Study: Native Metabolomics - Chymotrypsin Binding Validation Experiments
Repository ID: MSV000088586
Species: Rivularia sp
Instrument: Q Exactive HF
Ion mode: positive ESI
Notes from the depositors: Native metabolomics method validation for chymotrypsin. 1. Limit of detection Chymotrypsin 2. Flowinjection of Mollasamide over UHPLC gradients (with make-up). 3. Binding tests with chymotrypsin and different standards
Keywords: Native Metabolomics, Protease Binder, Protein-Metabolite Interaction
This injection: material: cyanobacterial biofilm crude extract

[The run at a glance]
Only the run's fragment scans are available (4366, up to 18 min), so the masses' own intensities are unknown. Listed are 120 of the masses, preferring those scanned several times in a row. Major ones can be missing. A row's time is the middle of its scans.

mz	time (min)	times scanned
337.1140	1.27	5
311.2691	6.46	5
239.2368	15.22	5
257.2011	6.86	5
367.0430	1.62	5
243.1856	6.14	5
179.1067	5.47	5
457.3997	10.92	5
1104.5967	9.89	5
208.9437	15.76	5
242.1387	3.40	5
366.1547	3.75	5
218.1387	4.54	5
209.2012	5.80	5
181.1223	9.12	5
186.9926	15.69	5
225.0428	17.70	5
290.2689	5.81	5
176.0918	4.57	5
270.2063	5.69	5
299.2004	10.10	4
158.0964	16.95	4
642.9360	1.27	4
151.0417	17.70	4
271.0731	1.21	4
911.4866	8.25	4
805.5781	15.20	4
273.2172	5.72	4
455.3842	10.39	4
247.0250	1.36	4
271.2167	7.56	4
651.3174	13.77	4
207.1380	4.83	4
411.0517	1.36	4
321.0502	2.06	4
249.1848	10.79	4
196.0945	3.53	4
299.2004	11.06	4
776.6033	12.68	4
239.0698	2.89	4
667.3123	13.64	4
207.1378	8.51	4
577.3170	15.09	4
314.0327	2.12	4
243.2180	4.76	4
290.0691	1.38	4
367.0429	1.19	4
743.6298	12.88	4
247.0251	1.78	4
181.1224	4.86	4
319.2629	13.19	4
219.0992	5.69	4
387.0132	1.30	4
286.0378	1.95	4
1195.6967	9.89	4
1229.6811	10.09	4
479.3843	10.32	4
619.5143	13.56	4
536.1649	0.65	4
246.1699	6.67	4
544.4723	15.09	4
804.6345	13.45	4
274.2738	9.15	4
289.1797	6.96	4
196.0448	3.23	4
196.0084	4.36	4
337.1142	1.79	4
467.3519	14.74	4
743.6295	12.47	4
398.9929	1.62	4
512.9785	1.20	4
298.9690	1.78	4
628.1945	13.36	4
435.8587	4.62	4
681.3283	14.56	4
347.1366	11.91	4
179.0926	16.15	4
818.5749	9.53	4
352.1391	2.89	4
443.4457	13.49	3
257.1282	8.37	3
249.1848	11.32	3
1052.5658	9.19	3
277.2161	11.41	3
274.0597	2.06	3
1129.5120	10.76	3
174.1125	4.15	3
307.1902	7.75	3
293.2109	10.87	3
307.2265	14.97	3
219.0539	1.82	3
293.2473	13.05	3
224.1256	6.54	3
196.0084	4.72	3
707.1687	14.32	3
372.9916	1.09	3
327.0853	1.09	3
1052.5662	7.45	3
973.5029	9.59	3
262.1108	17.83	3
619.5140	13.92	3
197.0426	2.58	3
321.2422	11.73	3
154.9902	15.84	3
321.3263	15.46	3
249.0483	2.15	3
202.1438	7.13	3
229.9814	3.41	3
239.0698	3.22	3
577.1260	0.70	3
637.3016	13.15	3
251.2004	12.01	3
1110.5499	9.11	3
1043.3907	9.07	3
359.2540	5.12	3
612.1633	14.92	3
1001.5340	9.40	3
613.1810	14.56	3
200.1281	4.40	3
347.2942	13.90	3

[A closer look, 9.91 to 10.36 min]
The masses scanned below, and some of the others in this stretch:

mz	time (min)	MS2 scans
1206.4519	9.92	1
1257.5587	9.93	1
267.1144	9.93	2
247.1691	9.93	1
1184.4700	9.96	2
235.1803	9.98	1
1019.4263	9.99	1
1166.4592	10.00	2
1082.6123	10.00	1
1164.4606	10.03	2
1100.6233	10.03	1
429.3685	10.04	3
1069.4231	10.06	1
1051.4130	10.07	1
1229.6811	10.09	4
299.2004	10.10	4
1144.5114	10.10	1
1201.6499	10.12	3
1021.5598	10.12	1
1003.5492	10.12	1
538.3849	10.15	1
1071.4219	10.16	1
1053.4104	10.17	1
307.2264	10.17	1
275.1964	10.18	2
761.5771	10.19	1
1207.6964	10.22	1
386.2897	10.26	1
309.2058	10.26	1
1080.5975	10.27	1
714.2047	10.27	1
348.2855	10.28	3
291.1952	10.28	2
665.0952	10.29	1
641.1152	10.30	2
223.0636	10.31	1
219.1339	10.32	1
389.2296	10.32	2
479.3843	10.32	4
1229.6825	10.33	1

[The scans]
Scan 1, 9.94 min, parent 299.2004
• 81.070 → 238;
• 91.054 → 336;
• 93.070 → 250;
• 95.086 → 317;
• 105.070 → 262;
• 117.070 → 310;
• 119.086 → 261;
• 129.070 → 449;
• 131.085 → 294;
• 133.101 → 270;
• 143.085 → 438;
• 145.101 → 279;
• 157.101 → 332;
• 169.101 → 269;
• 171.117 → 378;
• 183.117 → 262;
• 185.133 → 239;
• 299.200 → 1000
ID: Ion formula C20H27O2+; adduct and structure open.
Assigned peaks: 81.070: C6H9+; 91.054: C7H7+; 93.070: C7H9+; 95.086: C7H11+; 105.070: C8H9+; 117.070: C9H9+; 119.086: C9H11+; 129.070: C10H9+; 131.085: C10H11+; 133.101: C10H13+; 143.085: C11H11+; 145.101: C11H13+; 157.101: C12H13+; 169.101: C13H13+; 171.117: C13H15+; 183.117: C14H15+; 185.133: C14H17+; 299.200: precursor

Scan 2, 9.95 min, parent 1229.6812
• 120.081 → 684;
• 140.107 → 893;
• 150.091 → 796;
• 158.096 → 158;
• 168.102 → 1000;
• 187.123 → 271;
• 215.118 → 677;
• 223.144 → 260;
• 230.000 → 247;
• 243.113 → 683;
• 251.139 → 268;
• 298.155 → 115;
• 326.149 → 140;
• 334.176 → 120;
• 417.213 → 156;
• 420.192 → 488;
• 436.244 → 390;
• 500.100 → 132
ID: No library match. No confident formula. Fragments with one fitting formula: 158.096 C11H12N+, 150.091 C9H12NO+, 140.107 C8H14NO+, 120.081 C8H10N+. Often a marker: 120.081 (phenylalanine immonium); isomers are possible.

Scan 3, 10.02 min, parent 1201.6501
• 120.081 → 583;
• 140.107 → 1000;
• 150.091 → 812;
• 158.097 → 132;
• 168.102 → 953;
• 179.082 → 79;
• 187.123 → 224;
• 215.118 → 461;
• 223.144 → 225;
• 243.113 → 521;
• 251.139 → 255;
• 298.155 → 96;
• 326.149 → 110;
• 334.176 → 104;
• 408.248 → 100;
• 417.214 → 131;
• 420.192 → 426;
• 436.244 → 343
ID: Tentative composition C61H89N10O15+.
Assigned peaks: 120.081: C8H10N+; 140.107: C8H14NO+; 150.091: C9H12NO+; 158.097: C11H12N+; 168.102: C9H14NO2+; 179.082: C9H11N2O2+; 187.123: C12H15N2+; 215.118: C13H15N2O+; 223.144: C12H19N2O2+; 243.113: C14H15N2O2+; 251.139: C13H19N2O3+; 298.155: C17H20N3O2+; 326.149: C16H18N6O2+•; 334.176: C17H24N3O4+; 408.248: C17H30N9O3+

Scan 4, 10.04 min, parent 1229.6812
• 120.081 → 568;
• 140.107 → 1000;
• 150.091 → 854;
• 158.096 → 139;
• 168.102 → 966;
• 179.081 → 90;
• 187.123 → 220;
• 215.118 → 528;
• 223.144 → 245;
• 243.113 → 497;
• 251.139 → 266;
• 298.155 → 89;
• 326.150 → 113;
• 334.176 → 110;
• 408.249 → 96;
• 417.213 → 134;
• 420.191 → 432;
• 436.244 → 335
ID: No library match. No confident formula. Fragments with one fitting formula: 158.096 C11H12N+, 150.091 C9H12NO+, 140.107 C8H14NO+, 120.081 C8H10N+. Often a marker: 120.081 (phenylalanine immonium); isomers are possible.

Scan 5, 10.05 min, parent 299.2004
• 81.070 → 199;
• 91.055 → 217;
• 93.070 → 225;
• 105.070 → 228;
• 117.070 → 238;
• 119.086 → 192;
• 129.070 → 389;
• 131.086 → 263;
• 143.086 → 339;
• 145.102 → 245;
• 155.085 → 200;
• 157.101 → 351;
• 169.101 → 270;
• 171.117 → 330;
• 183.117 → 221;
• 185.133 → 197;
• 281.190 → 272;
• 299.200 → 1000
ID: Ion formula C20H27O2+; adduct and structure open.
Assigned peaks: 81.070: C6H9+; 91.055: C7H7+; 93.070: C7H9+; 105.070: C8H9+; 117.070: C9H9+; 119.086: C9H11+; 129.070: C10H9+; 131.086: C10H11+; 143.086: C11H11+; 145.102: C11H13+; 155.085: C12H11+; 157.101: C12H13+; 169.101: C13H13+; 171.117: C13H15+; 183.117: C14H15+; 185.133: C14H17+; 299.200: precursor

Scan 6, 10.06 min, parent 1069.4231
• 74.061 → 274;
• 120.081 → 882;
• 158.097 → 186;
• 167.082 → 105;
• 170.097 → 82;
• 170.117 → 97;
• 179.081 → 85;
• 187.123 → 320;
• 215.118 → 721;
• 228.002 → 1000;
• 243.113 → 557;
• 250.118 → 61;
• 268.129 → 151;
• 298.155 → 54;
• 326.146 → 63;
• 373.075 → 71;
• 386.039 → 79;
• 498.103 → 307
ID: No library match. No confident formula. Fragments with one fitting formula: 170.097 C12H12N+, 167.082 C8H11N2O2+, 158.097 C11H12N+, 120.081 C8H10N+, 74.061 C3H8NO+. Often a marker: 120.081 (phenylalanine immonium); isomers are possible.

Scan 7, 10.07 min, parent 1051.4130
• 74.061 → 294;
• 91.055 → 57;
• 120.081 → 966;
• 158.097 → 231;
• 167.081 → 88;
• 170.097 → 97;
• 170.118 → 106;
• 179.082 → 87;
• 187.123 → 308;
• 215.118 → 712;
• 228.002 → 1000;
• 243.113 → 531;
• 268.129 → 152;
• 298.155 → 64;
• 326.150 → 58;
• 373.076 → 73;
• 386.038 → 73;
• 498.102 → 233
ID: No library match. No confident formula. Fragments with one fitting formula: 170.118 C9H16NO2+, 170.097 C12H12N+, 167.081 C8H11N2O2+, 158.097 C11H12N+, 120.081 C8H10N+, 91.055 C7H7+, 74.061 C3H8NO+. Often a marker: 120.081 (phenylalanine immonium); isomers are possible.

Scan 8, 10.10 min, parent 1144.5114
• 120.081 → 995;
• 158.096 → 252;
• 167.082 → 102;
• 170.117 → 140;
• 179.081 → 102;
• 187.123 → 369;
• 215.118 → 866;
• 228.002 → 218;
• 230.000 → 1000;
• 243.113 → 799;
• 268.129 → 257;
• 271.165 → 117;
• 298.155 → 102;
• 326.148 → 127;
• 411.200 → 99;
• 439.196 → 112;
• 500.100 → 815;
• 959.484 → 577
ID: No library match. No confident formula. Fragments with one fitting formula: 167.082 C8H11N2O2+, 158.096 C11H12N+, 120.081 C8H10N+. Often a marker: 120.081 (phenylalanine immonium); isomers are possible.

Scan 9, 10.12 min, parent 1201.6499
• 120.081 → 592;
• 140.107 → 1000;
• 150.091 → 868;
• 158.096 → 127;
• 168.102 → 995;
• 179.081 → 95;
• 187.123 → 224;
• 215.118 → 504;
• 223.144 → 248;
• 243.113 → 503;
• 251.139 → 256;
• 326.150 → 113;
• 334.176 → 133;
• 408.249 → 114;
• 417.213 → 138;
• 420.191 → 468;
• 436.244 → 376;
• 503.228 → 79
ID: Tentative composition C61H89N10O15+.
Assigned peaks: 120.081: C8H10N+; 140.107: C8H14NO+; 150.091: C9H12NO+; 158.096: C11H12N+; 168.102: C9H14NO2+; 179.081: C9H11N2O2+; 187.123: C12H15N2+; 215.118: C13H15N2O+; 223.144: C12H19N2O2+; 243.113: C14H15N2O2+; 326.150: C18H20N3O3+; 334.176: C15H22N6O3+•; 408.249: C19H32N6O4+•

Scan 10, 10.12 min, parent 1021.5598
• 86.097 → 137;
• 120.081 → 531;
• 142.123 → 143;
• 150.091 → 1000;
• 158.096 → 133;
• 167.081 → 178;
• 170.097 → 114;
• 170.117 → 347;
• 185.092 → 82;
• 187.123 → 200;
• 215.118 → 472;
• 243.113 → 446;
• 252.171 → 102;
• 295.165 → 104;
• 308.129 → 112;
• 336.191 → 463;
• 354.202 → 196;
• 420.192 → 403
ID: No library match. No confident formula. Fragments with one fitting formula: 170.097 C12H12N+, 150.091 C9H12NO+, 142.123 C8H16NO+, 120.081 C8H10N+, 86.097 C5H12N+. Often a marker: 120.081 (phenylalanine immonium); isomers are possible.

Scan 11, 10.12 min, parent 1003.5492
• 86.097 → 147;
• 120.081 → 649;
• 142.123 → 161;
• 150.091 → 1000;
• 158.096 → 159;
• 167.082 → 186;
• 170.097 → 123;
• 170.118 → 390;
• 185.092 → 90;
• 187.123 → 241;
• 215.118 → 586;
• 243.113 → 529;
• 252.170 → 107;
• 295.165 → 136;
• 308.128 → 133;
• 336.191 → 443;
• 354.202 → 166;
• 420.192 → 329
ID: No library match. No confident formula. Fragments with one fitting formula: 170.118 C9H16NO2+, 170.097 C12H12N+, 167.082 C8H11N2O2+, 158.096 C11H12N+, 150.091 C9H12NO+, 142.123 C8H16NO+, 120.081 C8H10N+, 86.097 C5H12N+. Often a marker: 120.081 (phenylalanine immonium); isomers are possible.

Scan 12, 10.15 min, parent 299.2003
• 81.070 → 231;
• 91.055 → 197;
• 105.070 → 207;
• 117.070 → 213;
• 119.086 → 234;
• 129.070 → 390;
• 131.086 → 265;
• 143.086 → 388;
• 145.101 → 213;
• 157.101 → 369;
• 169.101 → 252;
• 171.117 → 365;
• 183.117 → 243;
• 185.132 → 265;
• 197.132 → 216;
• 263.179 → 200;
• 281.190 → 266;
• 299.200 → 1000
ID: Ion formula C20H27O2+; adduct and structure open.
Assigned peaks: 81.070: C6H9+; 91.055: C7H7+; 105.070: C8H9+; 117.070: C9H9+; 119.086: C9H11+; 129.070: C10H9+; 131.086: C10H11+; 143.086: C11H11+; 145.101: C11H13+; 157.101: C12H13+; 169.101: C13H13+; 171.117: C13H15+; 183.117: C14H15+; 185.132: C14H17+; 197.132: C15H17+; 263.179: C20H23+; 281.190: C20H25O+; 299.200: precursor

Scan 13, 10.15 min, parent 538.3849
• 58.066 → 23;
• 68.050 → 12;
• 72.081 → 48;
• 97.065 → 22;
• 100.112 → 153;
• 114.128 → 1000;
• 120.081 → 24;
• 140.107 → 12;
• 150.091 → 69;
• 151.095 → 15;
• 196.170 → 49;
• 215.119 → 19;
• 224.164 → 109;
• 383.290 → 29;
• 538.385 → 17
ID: Tentative composition C29H52N3O6+.
Assigned peaks: 72.081: C4H10N+; 100.112: C6H14N+; 114.128: C7H16N+; 150.091: C9H12NO+; 196.170: C12H22NO+; 224.164: C13H22NO2+; 538.385: precursor

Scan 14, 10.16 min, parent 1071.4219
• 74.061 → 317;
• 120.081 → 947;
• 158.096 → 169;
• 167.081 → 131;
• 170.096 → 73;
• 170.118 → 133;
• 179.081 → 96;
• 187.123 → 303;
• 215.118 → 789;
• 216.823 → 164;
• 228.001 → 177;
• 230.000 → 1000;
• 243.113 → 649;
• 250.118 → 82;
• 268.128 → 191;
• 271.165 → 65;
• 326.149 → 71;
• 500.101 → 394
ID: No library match. No confident formula. Fragments with one fitting formula: 170.118 C9H16NO2+, 167.081 C8H11N2O2+, 158.096 C11H12N+, 120.081 C8H10N+, 74.061 C3H8NO+. Often a marker: 120.081 (phenylalanine immonium); isomers are possible.

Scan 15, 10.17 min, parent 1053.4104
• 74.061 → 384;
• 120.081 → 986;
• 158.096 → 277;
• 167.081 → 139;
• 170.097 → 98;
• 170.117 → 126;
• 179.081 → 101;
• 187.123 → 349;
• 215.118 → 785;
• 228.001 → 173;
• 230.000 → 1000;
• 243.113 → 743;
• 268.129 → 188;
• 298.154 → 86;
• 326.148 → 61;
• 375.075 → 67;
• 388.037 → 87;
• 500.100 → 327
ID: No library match. No confident formula. Fragments with one fitting formula: 170.097 C12H12N+, 158.096 C11H12N+, 120.081 C8H10N+, 74.061 C3H8NO+. Often a marker: 120.081 (phenylalanine immonium); isomers are possible.

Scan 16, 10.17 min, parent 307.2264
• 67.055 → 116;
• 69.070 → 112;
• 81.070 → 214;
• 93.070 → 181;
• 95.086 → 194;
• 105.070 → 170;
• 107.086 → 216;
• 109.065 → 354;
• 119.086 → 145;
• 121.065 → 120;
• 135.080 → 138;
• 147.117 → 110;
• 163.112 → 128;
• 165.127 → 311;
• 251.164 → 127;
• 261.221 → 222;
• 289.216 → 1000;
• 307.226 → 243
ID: Ion formula C19H31O3+; adduct and structure open.
Ranked candidates for C19H30O3 [M+H]+: 0.17 9-(3-methyl-5-pentylfuran-2-yl)non-8-enoic acid, CCCCCc1cc(C)c(C=CCCCCCCC(=O)O)o1; 0.83 none of these
Assigned peaks: 67.055: C5H7+; 69.070: C5H9+; 81.070: C6H9+; 93.070: C7H9+; 95.086: C7H11+; 105.070: C8H9+; 107.086: C8H11+; 109.065: C7H9O+; 119.086: C9H11+; 121.065: C8H9O+; 135.080: C9H11O+; 147.117: C11H15+; 163.112: C11H15O+; 165.127: C11H17O+; 251.164: C15H23O3+; 261.221: C18H29O+; 307.226: precursor

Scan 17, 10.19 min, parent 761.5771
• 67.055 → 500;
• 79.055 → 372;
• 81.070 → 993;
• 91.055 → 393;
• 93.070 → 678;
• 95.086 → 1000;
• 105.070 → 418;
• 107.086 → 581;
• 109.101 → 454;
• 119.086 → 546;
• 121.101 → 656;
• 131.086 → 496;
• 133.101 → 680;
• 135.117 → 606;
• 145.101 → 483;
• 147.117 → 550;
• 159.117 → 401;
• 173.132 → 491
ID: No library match. No confident formula. Fragments with one fitting formula: 159.117 C12H15+, 147.117 C11H15+, 145.101 C11H13+, 135.117 C10H15+, 133.101 C10H13+, 131.086 C10H11+, 121.101 C9H13+, 119.086 C9H11+, 109.101 C8H13+, 107.086 C8H11+, 105.070 C8H9+, 95.086 C7H11+, 93.070 C7H9+, 91.055 C7H7+, 81.070 C6H9+, 79.055 C6H7+, 67.055 C5H7+. Often a marker: 91.055 (benzyl or tropylium); isomers are possible.

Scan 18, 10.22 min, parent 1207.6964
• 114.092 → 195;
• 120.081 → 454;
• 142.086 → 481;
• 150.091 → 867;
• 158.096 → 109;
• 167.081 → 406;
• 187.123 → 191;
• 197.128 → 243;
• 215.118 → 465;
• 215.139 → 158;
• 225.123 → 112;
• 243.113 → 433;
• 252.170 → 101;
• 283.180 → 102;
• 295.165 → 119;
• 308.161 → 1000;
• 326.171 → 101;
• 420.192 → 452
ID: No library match. No confident formula. Fragments with one fitting formula: 167.081 C8H11N2O2+, 150.091 C9H12NO+, 142.086 C7H12NO2+, 120.081 C8H10N+, 114.092 C6H12NO+. Often a marker: 120.081 (phenylalanine immonium); isomers are possible.

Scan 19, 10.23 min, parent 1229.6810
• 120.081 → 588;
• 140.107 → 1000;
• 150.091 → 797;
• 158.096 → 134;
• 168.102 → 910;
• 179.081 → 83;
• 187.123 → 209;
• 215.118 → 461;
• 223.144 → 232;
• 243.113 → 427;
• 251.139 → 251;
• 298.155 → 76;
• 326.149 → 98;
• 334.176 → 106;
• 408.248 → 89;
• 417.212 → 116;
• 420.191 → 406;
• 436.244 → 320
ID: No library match. No confident formula. Fragments with one fitting formula: 150.091 C9H12NO+, 140.107 C8H14NO+, 120.081 C8H10N+. Often a marker: 120.081 (phenylalanine immonium); isomers are possible.

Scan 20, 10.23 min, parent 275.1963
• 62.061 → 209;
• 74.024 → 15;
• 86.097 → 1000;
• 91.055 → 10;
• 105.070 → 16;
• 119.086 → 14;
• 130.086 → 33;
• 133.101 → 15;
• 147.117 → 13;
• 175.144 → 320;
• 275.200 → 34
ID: Tentatively CON(C)C(=O)C(CC(C)C)NC(=O)OC(C)(C)C or a related isomer (C13H26N2O4, [M+H]+).
Assigned peaks: 62.061: C2H8NO+; 86.097: C5H12N+; 175.144: C8H19N2O2+; 275.200: precursor

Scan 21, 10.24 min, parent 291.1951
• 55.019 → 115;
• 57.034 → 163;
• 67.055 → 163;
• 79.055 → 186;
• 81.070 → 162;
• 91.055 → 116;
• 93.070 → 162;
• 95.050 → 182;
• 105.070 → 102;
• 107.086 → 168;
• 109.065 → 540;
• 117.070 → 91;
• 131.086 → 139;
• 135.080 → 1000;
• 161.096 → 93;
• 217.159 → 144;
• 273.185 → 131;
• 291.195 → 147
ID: Ion formula C18H27O3+; adduct and structure open.
Assigned peaks: 55.019: C3H3O+; 57.034: C3H5O+; 67.055: C5H7+; 79.055: C6H7+; 81.070: C6H9+; 91.055: C7H7+; 93.070: C7H9+; 95.050: C6H7O+; 105.070: C8H9+; 107.086: C8H11+; 109.065: C7H9O+; 117.070: C9H9+; 131.086: C10H11+; 135.080: C9H11O+; 161.096: C11H13O+; 217.159: C15H21O+; 273.185: C18H25O2+; 291.195: precursor

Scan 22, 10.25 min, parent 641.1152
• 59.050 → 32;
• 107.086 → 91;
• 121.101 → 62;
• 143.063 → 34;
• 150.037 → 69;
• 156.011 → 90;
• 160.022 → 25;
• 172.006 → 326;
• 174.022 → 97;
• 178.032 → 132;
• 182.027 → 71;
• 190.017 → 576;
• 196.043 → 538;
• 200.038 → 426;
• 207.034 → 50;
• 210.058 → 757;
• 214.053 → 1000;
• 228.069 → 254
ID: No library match. No confident formula. Fragments with one fitting formula: 121.101 C9H13+, 107.086 C8H11+.

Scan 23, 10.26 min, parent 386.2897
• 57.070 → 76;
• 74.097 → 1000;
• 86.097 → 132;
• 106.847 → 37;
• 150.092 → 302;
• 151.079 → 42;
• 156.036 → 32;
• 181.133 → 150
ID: Tentative composition C21H40NO5+.
Assigned peaks: 57.070: C4H9+; 74.097: C4H12N+; 86.097: C5H12N+; 150.092: C9H12NO+

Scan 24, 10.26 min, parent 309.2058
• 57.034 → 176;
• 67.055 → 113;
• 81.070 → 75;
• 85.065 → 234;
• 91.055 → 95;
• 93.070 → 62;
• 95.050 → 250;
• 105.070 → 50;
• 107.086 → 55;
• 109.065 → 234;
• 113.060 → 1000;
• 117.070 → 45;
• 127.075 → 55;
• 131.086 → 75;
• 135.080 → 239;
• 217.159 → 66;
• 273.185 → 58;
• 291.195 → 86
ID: Ion formula C18H29O4+; adduct and structure open.
Assigned peaks: 57.034: C3H5O+; 67.055: C5H7+; 81.070: C6H9+; 85.065: C5H9O+; 91.055: C7H7+; 93.070: C7H9+; 95.050: C6H7O+; 105.070: C8H9+; 107.086: C8H11+; 109.065: C7H9O+; 113.060: C6H9O2+; 117.070: C9H9+; 127.075: C7H11O2+; 131.086: C10H11+; 135.080: C9H11O+; 217.159: C15H21O+; 273.185: C18H25O2+

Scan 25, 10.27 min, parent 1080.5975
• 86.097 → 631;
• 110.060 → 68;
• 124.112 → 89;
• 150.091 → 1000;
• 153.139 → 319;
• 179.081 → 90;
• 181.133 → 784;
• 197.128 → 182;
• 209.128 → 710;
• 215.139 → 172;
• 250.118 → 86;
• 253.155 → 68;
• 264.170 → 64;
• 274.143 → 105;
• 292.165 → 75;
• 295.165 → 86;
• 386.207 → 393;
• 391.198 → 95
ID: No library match. No confident formula. Fragments with one fitting formula: 153.139 C9H17N2+, 150.091 C9H12NO+, 124.112 C8H14N+, 110.060 C6H8NO+, 86.097 C5H12N+. Often a marker: 86.097 (leucine or isoleucine immonium); isomers are possible.

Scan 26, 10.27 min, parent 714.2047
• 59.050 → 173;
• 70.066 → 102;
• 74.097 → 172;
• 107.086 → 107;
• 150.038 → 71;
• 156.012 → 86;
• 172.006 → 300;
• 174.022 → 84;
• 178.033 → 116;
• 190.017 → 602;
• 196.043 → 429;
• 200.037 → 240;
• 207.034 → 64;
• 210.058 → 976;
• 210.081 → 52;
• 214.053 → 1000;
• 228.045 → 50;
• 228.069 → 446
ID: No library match. No confident formula. Fragments with one fitting formula: 107.086 C8H11+, 74.097 C4H12N+, 59.050 C3H7O+.

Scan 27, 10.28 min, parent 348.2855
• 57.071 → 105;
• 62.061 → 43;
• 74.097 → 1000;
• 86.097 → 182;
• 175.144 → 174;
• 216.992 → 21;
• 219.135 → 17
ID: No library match. Tentative formulas, best first: C17H38N3O4+ 0.34. Fragments with one fitting formula: 86.097 C5H12N+, 74.097 C4H12N+. Often a marker: 86.097 (leucine or isoleucine immonium); isomers are possible.

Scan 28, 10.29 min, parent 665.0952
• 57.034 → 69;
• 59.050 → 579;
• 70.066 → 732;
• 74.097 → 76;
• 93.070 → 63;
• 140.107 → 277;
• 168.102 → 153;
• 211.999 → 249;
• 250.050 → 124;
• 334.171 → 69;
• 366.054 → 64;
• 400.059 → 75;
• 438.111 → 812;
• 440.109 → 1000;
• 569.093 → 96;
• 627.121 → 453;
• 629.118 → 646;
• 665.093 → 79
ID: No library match. No confident formula. Fragments with one fitting formula: 93.070 C7H9+, 74.097 C4H12N+, 57.034 C3H5O+.

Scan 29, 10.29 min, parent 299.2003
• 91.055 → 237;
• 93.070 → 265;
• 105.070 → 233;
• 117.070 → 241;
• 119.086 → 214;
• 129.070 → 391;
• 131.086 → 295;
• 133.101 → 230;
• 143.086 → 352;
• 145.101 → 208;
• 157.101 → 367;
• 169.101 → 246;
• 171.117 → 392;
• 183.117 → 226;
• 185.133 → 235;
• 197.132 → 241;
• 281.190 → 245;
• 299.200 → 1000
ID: Ion formula C20H27O2+; adduct and structure open.
Assigned peaks: 91.055: C7H7+; 93.070: C7H9+; 105.070: C8H9+; 117.070: C9H9+; 119.086: C9H11+; 129.070: C10H9+; 131.086: C10H11+; 133.101: C10H13+; 143.086: C11H11+; 145.101: C11H13+; 157.101: C12H13+; 169.101: C13H13+; 171.117: C13H15+; 183.117: C14H15+; 185.133: C14H17+; 197.132: C15H17+; 281.190: C20H25O+; 299.200: precursor

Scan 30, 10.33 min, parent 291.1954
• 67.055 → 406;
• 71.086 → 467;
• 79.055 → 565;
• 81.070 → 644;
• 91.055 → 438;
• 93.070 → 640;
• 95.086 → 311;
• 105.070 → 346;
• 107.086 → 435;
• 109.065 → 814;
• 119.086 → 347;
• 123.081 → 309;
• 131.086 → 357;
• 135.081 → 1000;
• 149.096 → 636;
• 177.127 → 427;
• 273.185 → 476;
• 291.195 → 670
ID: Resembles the [M+H-H2O]+ spectrum of FA 18:3;O2 (m/z 293.2111); the precursor differs by -H2. That gives C18H27O3+. The link is tentative.
Assigned peaks: 67.055: C5H7+; 79.055: C6H7+; 81.070: C6H9+; 91.055: C7H7+; 93.070: C7H9+; 95.086: C7H11+; 105.070: C8H9+; 107.086: C8H11+; 109.065: C7H9O+; 119.086: C9H11+; 123.081: C8H11O+; 131.086: C10H11+; 135.081: C9H11O+; 149.096: C10H13O+; 177.127: C12H17O+; 273.185: C18H25O2+; 291.195: precursor

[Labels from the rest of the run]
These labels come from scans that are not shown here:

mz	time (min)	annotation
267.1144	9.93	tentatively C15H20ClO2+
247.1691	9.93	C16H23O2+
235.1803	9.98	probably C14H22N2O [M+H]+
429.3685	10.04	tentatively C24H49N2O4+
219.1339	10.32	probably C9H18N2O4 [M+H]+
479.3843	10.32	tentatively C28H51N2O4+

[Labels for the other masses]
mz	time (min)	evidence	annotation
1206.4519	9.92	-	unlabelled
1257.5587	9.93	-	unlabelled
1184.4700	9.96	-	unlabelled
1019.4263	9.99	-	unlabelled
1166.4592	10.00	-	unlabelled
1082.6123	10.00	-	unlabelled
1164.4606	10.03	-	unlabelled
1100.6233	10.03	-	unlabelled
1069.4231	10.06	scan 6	unlabelled
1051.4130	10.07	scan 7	unlabelled
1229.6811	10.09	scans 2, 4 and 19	unlabelled
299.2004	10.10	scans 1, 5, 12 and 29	C20H27O2+
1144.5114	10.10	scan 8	unlabelled
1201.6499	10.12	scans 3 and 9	tentatively C61H89N10O15+
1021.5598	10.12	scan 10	unlabelled
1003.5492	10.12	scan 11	unlabelled
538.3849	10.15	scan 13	tentatively C29H52N3O6+
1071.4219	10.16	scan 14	unlabelled
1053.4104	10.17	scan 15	unlabelled
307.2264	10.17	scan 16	C19H31O3+
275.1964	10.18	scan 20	tentatively CON(C)C(=O)C(CC(C)C)NC(=O)OC(C)(C)C or an isomer, C13H26N2O4 [M+H]+
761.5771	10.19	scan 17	unlabelled
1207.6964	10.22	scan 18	unlabelled
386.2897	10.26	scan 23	tentatively C21H40NO5+
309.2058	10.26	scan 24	C18H29O4+
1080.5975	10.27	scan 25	unlabelled
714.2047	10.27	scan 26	unlabelled
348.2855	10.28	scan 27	unlabelled
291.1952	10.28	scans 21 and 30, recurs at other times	C18H27O3+ (perhaps background, or a peak's tail)
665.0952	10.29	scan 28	unlabelled
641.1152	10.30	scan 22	unlabelled
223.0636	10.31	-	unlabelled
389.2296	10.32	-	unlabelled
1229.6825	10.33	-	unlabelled